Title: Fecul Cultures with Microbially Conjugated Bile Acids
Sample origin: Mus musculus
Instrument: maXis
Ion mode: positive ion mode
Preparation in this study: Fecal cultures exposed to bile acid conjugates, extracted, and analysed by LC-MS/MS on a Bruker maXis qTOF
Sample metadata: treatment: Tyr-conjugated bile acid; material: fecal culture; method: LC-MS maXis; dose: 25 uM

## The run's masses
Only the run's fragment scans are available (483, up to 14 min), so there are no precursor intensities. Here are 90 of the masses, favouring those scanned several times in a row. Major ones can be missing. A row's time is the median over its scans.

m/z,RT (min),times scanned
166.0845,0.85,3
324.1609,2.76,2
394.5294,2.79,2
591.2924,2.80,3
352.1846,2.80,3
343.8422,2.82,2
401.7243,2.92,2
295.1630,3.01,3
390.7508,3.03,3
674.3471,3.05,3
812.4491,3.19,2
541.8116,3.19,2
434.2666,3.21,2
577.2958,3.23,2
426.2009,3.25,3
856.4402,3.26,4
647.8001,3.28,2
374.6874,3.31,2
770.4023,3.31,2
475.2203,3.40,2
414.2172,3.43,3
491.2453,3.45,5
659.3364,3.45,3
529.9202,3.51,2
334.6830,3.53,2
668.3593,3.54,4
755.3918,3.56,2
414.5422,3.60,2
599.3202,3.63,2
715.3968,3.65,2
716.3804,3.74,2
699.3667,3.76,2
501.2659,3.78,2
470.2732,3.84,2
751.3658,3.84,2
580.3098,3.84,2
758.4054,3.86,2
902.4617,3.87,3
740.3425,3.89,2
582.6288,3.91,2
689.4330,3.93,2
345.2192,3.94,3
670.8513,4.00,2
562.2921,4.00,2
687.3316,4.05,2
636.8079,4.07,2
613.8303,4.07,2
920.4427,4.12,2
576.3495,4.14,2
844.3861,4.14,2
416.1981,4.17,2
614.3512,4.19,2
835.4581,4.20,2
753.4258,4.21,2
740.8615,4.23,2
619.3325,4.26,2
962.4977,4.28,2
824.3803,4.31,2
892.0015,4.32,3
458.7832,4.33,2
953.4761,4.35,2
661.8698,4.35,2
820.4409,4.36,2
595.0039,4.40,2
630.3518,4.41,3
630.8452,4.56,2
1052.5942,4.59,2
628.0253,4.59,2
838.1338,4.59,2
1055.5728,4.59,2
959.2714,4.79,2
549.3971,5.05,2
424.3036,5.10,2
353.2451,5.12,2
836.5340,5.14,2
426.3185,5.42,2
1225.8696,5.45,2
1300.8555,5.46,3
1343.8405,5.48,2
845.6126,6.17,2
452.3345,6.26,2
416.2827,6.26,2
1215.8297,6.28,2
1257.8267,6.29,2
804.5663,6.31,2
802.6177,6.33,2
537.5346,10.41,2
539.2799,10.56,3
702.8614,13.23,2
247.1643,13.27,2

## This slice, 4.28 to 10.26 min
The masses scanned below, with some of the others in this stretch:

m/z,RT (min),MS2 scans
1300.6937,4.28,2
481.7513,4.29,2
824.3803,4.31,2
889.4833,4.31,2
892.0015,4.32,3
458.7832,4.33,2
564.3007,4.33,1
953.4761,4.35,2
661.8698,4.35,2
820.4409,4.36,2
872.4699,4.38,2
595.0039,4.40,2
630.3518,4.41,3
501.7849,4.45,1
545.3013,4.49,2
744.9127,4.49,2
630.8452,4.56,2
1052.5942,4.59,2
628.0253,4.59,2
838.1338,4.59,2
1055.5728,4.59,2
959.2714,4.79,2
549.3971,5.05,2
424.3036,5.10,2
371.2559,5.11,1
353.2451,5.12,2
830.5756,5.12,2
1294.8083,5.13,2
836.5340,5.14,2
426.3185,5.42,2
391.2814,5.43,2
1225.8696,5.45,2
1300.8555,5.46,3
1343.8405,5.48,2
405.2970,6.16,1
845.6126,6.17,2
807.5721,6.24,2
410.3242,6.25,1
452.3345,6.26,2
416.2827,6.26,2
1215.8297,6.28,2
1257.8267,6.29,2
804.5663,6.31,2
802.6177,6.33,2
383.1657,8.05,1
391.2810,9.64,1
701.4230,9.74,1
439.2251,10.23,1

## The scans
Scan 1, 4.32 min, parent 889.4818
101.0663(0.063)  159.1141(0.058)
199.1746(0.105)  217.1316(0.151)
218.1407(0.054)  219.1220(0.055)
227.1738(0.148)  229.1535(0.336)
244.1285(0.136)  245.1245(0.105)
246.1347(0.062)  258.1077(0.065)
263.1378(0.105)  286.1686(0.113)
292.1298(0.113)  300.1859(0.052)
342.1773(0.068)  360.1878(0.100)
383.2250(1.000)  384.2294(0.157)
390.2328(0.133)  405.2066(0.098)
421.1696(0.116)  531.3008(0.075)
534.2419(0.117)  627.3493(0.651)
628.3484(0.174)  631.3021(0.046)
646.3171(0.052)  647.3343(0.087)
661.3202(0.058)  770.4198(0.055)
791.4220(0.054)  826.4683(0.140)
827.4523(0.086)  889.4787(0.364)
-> Ion C46H65N8O10+, likely [M+H]+ of C46H64N8O10; structure open. This scan alone may not settle the call. Estimated probability 0.81.
Structure candidates for C46H64N8O10 [M+H]+, most likely first: CCC(C)C(NC(=O)C1CCCN1C(=O)CNC(=O)C1CCCN1C(=O)C(Cc1ccccc1)NC(=O)C1CCCN1C(=O)C(Cc1ccc(O)cc1)NC(=O)C(N)C(C)C)C(=O)O (0.28); not listed (0.72)
Peak formulas, by exact mass: m/z 217.1316 C13H17N2O+; m/z 219.1220 C11H15N4O+; m/z 227.1738 C12H23N2O2+; m/z 229.1535 C11H21N2O3+; m/z 244.1285 C11H14N7+; m/z 258.1077 C11H12N7O+; m/z 263.1378 C14H19N2O3+; m/z 286.1686 C8H24N5O6+; m/z 292.1298 C19H18NO2+; m/z 300.1859 C9H26N5O6+; m/z 342.1773 C19H24N3O3+; m/z 628.3484 C29H50N5O10+; m/z 631.3021 C30H43N6O9+; m/z 646.3171 C35H44N5O7+; m/z 661.3202 C30H45N8O9+; m/z 791.4220 C42H59N6O9+ (loss of C4H6N2O); m/z 826.4683 C45H62N8O7+•; m/z 889.4787 precursor

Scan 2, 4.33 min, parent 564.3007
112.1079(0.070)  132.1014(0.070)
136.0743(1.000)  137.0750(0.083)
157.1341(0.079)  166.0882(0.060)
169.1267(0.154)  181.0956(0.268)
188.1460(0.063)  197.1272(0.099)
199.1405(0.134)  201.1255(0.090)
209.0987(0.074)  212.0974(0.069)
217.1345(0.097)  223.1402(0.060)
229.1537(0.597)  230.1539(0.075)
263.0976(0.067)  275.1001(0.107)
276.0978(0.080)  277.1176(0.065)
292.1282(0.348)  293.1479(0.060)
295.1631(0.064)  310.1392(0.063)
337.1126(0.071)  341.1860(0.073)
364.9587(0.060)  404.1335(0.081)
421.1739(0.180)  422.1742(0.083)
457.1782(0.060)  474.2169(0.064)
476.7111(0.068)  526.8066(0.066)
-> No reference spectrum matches. Formula: undetermined. By mass alone: 136.0743 C8H10NO+, 132.1014 C6H14NO2+.

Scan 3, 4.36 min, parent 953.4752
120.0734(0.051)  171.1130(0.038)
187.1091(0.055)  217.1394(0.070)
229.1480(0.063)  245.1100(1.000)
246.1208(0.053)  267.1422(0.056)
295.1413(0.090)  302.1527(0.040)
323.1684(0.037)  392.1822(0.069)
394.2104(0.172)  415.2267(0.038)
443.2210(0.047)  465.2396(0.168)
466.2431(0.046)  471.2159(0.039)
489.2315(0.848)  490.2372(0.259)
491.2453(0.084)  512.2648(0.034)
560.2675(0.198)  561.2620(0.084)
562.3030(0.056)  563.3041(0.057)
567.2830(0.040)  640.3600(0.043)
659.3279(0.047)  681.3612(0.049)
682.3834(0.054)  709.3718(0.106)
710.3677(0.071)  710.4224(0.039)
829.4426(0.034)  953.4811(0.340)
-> Best ion formula, uncertain: C50H65N8O11+. Estimated probability 0.66.
Structure candidates for C50H64N8O11 [M+H]+, most likely first: CC(NC(=O)C(NC(=O)C(Cc1ccccc1)NC(=O)C(N)Cc1ccccc1)C(C)C)C(=O)N1CCCC1C(=O)NC(Cc1ccccc1)C(=O)N1CCCC1C(=O)NC(CCC(=O)O)C(=O)O (in silico) (0.12); not listed (0.88)
Peak formulas, by exact mass: m/z 187.1091 C13H15O+; m/z 217.1394 C7H17N6O2+; m/z 245.1100 C10H17N2O5+; m/z 246.1208 C13H16N3O2+; m/z 295.1413 C18H19N2O2+

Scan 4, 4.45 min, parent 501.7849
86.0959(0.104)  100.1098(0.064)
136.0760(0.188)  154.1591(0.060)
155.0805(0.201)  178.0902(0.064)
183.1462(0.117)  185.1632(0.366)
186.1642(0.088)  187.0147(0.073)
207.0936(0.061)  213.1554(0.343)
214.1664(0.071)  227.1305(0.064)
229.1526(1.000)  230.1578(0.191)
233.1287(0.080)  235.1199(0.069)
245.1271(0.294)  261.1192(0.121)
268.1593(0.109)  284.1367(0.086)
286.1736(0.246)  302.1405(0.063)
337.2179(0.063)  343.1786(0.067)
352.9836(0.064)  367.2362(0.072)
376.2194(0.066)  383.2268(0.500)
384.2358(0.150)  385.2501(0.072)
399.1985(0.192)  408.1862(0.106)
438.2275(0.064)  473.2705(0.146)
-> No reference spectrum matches. Formula: undetermined. By mass alone: 86.0959 C5H12N+.

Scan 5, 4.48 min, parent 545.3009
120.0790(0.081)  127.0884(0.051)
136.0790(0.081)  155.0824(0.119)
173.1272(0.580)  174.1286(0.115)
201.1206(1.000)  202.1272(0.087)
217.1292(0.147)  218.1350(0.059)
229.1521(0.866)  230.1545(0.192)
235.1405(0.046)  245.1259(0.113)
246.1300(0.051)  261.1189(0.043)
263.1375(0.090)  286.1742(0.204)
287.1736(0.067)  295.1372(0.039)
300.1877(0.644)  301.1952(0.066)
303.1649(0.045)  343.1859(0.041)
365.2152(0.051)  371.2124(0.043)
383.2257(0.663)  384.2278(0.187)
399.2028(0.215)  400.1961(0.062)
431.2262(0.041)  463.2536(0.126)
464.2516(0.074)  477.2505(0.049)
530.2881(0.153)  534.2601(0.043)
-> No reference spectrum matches. Tentative formulas, best first: C30H45N2O5S+, score 0.17. By mass alone: 120.0790 C8H10N+.

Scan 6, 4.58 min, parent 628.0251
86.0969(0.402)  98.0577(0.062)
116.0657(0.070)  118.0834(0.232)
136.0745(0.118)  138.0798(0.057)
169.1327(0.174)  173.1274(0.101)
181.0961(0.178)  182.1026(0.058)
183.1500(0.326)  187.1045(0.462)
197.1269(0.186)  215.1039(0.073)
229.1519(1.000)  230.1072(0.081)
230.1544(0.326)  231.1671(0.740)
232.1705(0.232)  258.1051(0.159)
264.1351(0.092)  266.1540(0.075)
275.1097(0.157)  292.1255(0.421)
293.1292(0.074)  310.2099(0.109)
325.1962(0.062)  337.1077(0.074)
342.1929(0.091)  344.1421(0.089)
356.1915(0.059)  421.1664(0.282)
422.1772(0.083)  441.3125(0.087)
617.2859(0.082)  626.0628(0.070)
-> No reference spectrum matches. Formula: undetermined. By mass alone: 169.1327 C9H17N2O+, 136.0745 C8H10NO+.

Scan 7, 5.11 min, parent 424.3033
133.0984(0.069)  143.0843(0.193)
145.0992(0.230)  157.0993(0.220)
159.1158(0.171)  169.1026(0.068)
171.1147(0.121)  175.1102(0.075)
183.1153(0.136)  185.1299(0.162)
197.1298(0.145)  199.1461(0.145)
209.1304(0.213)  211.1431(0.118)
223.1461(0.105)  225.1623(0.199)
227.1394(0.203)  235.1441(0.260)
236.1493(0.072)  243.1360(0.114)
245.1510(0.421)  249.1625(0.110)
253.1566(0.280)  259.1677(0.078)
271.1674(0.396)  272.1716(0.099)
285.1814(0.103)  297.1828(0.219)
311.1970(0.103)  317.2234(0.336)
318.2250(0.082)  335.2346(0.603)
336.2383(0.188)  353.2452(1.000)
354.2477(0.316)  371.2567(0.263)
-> [M+NH4]+ of C24H38O5; best candidate, uncertain: 7-Ketodeoxycholic acid, CC(CCC(=O)O)C1CCC2C3C(=O)CC4CC(O)CCC4(C)C3CC(O)C12C. Estimated probability 0.65. Class: Steroids and steroid derivatives.
Structure candidates for C24H38O5 [M+NH4]+, most likely first: 7-Ketodeoxycholic acid, CC(CCC(=O)O)C1CCC2C3C(=O)CC4CC(O)CCC4(C)C3CC(O)C12C (0.65); not listed (0.35)
Peak formulas, by exact mass: m/z 143.0843 C11H11+; m/z 145.0992 C11H13+; m/z 157.0993 C12H13+; m/z 159.1158 C12H15+; m/z 171.1147 C13H15+; m/z 175.1102 C12H15O+; m/z 183.1153 C14H15+; m/z 185.1299 C14H17+; m/z 197.1298 C15H17+; m/z 199.1461 C15H19+; m/z 209.1304 C16H17+; m/z 223.1461 C17H19+; m/z 225.1623 C17H21+; m/z 227.1394 C16H19O+; m/z 311.1970 C21H27O2+; m/z 335.2346 C24H31O+; m/z 353.2452 C24H33O2+

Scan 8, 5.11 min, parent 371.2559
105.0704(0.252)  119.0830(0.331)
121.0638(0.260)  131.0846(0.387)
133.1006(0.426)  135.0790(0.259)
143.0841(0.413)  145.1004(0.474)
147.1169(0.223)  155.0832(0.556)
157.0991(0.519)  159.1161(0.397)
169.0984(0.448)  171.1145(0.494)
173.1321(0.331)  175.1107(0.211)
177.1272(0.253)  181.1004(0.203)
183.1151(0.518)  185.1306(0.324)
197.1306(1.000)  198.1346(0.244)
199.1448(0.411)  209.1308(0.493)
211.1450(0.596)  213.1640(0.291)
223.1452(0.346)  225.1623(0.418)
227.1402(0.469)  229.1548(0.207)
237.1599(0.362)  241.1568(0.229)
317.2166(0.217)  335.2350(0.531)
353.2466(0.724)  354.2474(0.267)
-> Comes out with scan 7, and the two masses fit one molecule, C24H38O5, as [M+NH4]+ there and [M+H-2H2O]+ here. Going by this scan only: Tentatively 3-Dehydrocholic acid, CC(CCC(=O)O)C1CCC2C3C(O)CC4CC(=O)CCC4(C)C3CC(O)C12C or a related isomer (C24H38O5, [M+H-2H2O]+). Estimated probability 0.66. Class: Steroids and steroid derivatives.
Structure candidates for C24H38O5 [M+H-2H2O]+, most likely first: 3-Dehydrocholic acid, CC(CCC(=O)O)C1CCC2C3C(O)CC4CC(=O)CCC4(C)C3CC(O)C12C (0.19); not listed (0.81)
Peak formulas, by exact mass: m/z 121.0638 C8H9O+; m/z 131.0846 C10H11+; m/z 133.1006 C10H13+; m/z 135.0790 C9H11O+; m/z 143.0841 C11H11+; m/z 145.1004 C11H13+; m/z 155.0832 C12H11+; m/z 157.0991 C12H13+; m/z 159.1161 C12H15+; m/z 171.1145 C13H15+; m/z 175.1107 C12H15O+; m/z 183.1151 C14H15+; m/z 185.1306 C14H17+; m/z 197.1306 C15H17+; m/z 209.1308 C16H17+; m/z 211.1450 C16H19+; m/z 223.1452 C17H19+; m/z 225.1623 C17H21+; m/z 227.1402 C16H19O+; m/z 237.1599 C18H21+; m/z 241.1568 C17H21O+; m/z 335.2350 C24H31O+ (loss of 2 H2O)

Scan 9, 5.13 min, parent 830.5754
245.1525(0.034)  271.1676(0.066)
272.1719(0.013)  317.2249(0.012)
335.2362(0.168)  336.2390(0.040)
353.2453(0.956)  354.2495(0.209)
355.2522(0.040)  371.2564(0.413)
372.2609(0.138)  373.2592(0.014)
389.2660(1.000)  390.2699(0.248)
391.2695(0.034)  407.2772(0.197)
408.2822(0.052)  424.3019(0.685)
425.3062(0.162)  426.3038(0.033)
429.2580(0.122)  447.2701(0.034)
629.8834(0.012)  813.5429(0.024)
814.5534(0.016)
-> Appears at about the same time as scan 7, and together they fit one molecule, C24H38O5, as [M+NH4]+ there and [2M+NH4]+ here. From this scan alone: [2M+NH4]+ of C24H38O5; best candidate, uncertain: 3-alpha-7-beta-12-keto, CC(CCC(=O)O)C1CCC2C3C(O)CC4CC(O)CCC4(C)C3CC(=O)C12C. Another ion of the same compound would help confirm this. Estimated probability 0.54.
Peak formulas, by exact mass: m/z 271.1676 C18H23O2+; m/z 353.2453 C24H33O2+; m/z 371.2564 C27H33N+•; m/z 389.2660 C24H37O4+; m/z 424.3019 C24H42NO5+; m/z 429.2580 C26H37O5+

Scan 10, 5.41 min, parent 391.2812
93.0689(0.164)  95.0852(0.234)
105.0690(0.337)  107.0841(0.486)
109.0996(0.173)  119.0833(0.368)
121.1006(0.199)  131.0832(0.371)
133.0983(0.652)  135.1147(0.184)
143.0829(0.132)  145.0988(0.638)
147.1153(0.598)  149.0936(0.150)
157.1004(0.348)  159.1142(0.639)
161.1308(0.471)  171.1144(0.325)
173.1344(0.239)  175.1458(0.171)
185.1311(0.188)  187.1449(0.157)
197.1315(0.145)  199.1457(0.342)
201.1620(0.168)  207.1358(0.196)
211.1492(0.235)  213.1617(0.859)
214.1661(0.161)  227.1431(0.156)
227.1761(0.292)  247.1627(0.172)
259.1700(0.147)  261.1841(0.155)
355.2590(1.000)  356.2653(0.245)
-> Ion C24H39O4+, likely [M+H]+ of C24H38O4; structure open. Estimated probability 0.78. Class: Steroids and steroid derivatives.
Structure candidates, most likely first: CC(CCC(=O)O)C1CCC2C3CC(=O)C4CC(O)CCC4(C)C3CCC12C as [M+H]+ (0.16); 3beta,7beta-Dihydroxychol-5-en-24-oic Acid, CC(CCC(=O)O)C1CCC2C3C(O)C=C4CC(O)CCC4(C)C3CCC12C as [M+H]+ (0.06); Muricholic acid, CC(CCC(=O)O)C1CCC2C3C(O)C(O)C4CC(O)CCC4(C)C3CCC12C as [M+H-H2O]+ (0.04); 12alpha-hydroxy-3-oxo-5beta-cholan-24-oate, CC(CCC(=O)O)C1CCC2C3CCC4CC(=O)CCC4(C)C3CC(O)C12C as [M+H]+ (0.04); not listed (0.70)
Peak formulas, by exact mass: m/z 93.0689 C7H9+; m/z 95.0852 C7H11+; m/z 105.0690 C8H9+; m/z 107.0841 C8H11+; m/z 109.0996 C8H13+; m/z 121.1006 C9H13+; m/z 131.0832 C10H11+; m/z 135.1147 C10H15+; m/z 145.0988 C11H13+; m/z 147.1153 C11H15+; m/z 149.0936 C10H13O+; m/z 157.1004 C12H13+; m/z 159.1142 C12H15+; m/z 161.1308 C12H17+; m/z 171.1144 C13H15+; m/z 175.1458 C13H19+; m/z 185.1311 C14H17+; m/z 197.1315 C15H17+; m/z 199.1457 C15H19+; m/z 201.1620 C15H21+; m/z 207.1358 C13H19O2+; m/z 213.1617 C16H21+; m/z 227.1761 C17H23+; m/z 355.2590 C24H35O2+ (loss of 2 H2O)

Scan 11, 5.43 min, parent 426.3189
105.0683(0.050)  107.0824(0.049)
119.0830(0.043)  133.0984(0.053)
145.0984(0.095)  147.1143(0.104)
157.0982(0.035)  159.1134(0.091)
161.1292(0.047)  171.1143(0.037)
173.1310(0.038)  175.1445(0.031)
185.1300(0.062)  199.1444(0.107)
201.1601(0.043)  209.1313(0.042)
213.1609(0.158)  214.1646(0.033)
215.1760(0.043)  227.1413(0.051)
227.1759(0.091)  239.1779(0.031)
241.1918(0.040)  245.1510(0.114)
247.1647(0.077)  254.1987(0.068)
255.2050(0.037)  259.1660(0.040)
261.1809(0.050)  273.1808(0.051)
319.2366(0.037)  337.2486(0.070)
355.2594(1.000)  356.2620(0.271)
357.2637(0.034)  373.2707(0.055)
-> Level 2: cholic acid | C24H40O5 | [M+NH4]+ | CC(CCC(=O)O)C1CCC2C3C(O)CC4CC(O)CCC4(C)C3CC(O)C12C. (Steroids and steroid derivatives).
Peak formulas, by exact mass: m/z 105.0683 C8H9+; m/z 147.1143 C11H15+; m/z 171.1143 C13H15+; m/z 173.1310 C13H17+; m/z 185.1300 C14H17+; m/z 209.1313 C16H17+; m/z 213.1609 C16H21+; m/z 215.1760 C16H23+; m/z 227.1413 C16H19O+; m/z 227.1759 C17H23+; m/z 337.2486 C24H33O+; m/z 355.2594 C24H35O2+

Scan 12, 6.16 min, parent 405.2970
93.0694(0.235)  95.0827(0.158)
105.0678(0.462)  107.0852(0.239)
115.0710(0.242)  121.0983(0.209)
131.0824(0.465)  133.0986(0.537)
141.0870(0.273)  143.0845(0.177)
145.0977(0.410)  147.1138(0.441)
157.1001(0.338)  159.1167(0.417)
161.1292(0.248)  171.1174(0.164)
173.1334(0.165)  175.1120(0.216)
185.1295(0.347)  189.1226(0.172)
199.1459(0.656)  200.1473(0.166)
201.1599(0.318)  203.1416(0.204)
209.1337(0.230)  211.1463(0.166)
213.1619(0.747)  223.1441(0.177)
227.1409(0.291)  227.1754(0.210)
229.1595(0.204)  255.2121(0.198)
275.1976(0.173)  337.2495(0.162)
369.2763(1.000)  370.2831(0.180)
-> Composition C25H41O4+; not identified further. Another ion of the same compound would help confirm this.

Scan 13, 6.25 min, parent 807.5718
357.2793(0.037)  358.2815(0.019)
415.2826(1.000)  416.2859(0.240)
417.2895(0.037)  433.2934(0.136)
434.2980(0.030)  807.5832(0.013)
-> Best ion formula, uncertain: C48H80NaO8+. This scan alone may not settle the call.

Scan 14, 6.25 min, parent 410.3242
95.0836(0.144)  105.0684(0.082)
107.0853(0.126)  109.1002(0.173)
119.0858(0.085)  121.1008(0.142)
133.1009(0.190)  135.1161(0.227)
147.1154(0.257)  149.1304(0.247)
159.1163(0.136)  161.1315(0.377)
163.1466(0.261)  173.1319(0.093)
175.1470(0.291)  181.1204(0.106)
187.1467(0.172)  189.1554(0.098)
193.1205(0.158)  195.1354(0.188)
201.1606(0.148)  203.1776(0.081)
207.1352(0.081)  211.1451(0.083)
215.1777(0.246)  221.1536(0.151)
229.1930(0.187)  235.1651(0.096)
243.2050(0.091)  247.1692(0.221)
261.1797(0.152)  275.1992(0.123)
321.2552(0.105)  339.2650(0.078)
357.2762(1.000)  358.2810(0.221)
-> Formula C24H40O4, ion [M+NH4]+. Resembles Deoxycholic acid (CC(CCC(=O)O)C1CCC2C3CCC4CC(O)CCC4(C)C3CC(O)C12C) but not peak for peak; possibly an isomer. Could also be ChenoDeoxyCholic acid (CC(CCC(=O)O)C1CCC2C3C(O)CC4CC(O)CCC4(C)C3CCC12C). Compound class: Steroids and steroid derivatives.
Peak formulas, by exact mass: m/z 95.0836 C7H11+; m/z 105.0684 C8H9+; m/z 107.0853 C8H11+; m/z 109.1002 C8H13+; m/z 121.1008 C9H13+; m/z 135.1161 C10H15+; m/z 147.1154 C11H15+; m/z 149.1304 C11H17+; m/z 161.1315 C12H17+; m/z 163.1466 C12H19+; m/z 175.1470 C13H19+; m/z 187.1467 C14H19+; m/z 195.1354 C12H19O2+; m/z 201.1606 C15H21+; m/z 203.1776 C15H23+; m/z 215.1777 C16H23+; m/z 321.2552 C24H33+; m/z 357.2762 C24H37O2+ (loss of 2 H2O + NH3)

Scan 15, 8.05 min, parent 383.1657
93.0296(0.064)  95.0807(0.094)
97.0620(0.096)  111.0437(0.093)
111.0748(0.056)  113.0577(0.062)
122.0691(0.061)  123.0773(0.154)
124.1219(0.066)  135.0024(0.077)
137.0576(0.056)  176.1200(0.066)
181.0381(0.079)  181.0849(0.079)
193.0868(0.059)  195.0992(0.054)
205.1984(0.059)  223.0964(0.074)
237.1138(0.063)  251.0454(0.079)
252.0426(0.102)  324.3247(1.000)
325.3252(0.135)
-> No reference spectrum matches. Formula: undetermined. By mass alone: 122.0691 C6H8N3+, 111.0437 C6H7O2+.

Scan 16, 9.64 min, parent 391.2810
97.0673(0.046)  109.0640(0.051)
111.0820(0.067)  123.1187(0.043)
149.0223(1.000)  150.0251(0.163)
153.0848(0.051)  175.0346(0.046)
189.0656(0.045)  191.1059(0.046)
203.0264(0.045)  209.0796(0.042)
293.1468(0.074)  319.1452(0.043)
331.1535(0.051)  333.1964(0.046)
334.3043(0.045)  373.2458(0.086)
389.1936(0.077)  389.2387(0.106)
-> Ion C24H39O4+, likely [M+H]+ of C24H38O4; structure open. Estimated probability 0.80. Class: Benzene and substituted derivatives.
Peak formulas, by exact mass: m/z 109.0640 C7H9O+; m/z 149.0223 C8H5O3+; m/z 209.0796 C11H13O4+

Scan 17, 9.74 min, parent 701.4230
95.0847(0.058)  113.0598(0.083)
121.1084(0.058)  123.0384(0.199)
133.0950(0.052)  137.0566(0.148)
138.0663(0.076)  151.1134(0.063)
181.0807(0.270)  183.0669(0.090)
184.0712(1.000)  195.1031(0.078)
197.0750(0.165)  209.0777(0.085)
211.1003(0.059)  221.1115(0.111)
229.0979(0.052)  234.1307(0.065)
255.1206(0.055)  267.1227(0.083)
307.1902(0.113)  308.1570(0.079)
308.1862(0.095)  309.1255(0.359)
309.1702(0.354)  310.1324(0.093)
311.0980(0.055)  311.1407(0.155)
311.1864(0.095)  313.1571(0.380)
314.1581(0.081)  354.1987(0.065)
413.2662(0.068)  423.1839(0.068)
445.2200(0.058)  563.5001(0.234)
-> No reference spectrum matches. Formula: undetermined. By mass alone: 133.0950 C5H13N2O2+, 95.0847 C7H11+.

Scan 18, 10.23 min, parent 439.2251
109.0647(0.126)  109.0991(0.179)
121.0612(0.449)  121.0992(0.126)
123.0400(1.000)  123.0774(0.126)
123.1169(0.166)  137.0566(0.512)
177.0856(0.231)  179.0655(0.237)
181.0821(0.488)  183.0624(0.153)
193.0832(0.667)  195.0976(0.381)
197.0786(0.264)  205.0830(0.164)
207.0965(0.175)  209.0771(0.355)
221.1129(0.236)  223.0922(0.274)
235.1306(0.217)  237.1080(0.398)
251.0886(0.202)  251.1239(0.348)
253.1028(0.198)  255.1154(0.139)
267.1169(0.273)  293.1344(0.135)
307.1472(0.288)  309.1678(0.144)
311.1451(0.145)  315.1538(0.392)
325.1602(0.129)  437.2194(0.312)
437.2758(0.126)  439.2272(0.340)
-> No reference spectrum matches. Formula: undetermined. By mass alone: 121.0992 C9H13+, 109.0991 C8H13+.

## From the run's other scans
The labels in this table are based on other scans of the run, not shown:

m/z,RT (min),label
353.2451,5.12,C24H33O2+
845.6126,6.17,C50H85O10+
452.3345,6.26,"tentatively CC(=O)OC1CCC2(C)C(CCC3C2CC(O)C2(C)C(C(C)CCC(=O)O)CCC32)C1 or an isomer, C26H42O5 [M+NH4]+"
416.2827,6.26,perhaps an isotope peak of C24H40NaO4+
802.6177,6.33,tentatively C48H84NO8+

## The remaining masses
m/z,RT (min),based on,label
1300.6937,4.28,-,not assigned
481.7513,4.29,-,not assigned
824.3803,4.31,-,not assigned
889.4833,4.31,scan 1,probably C46H64N8O10 [M+H]+
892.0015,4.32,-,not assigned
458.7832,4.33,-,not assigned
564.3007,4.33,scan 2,not assigned
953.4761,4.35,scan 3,tentatively C50H65N8O11+
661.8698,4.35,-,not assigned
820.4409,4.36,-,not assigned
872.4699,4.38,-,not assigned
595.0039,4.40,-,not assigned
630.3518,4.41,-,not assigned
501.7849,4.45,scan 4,not assigned
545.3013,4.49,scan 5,not assigned
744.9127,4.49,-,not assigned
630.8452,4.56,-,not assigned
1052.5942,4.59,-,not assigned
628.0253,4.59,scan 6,not assigned
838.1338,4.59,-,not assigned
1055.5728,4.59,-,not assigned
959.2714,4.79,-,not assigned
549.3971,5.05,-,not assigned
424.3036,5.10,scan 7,"tentatively 7-Ketodeoxycholic acid, C24H38O5 [M+NH4]+"
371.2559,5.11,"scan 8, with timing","tentatively 3-Dehydrocholic acid or an isomer, C24H38O5 [M+H-2H2O]+, though it may just be [M+H-2H2O]+ of the molecule that gives 424.3036 (tentatively 7-Ketodeoxycholic acid)"
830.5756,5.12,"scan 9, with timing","tentatively 3-alpha-7-beta-12-keto, C24H38O5 [2M+NH4]+, though it may just be [2M+NH4]+ of the molecule that gives 424.3036 (tentatively 7-Ketodeoxycholic acid)"
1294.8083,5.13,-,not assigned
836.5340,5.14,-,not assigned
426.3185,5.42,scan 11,"putatively cholic acid, C24H40O5 [M+NH4]+"
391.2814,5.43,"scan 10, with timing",probably [M+H-H2O]+ of the molecule that gives 426.3185 (putatively cholic acid)
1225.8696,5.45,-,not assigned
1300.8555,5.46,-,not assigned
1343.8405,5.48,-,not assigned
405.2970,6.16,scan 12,probably C25H41O4+
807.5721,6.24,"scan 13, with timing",probably [2M+Na]+ of the molecule that gives 410.3242 (tentatively Deoxycholic acid or an isomer)
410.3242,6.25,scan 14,"tentatively Deoxycholic acid or an isomer, C24H40O4 [M+NH4]+"
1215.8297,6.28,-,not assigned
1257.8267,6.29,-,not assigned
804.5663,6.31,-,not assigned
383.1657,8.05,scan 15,not assigned
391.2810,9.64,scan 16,probably C24H38O4 [M+H]+
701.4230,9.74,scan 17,not assigned
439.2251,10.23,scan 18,not assigned

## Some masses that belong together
- At 5.42 min, 2 masses probably come from one molecule, putatively cholic acid (C24H40O5): 426.3185 [M+NH4]+ and 391.2814 [M+H-H2O]+.
- At 6.25 min, 2 masses probably come from one molecule, tentatively Deoxycholic acid or an isomer (C24H40O4): 410.3242 [M+NH4]+ and 807.5721 [2M+Na]+.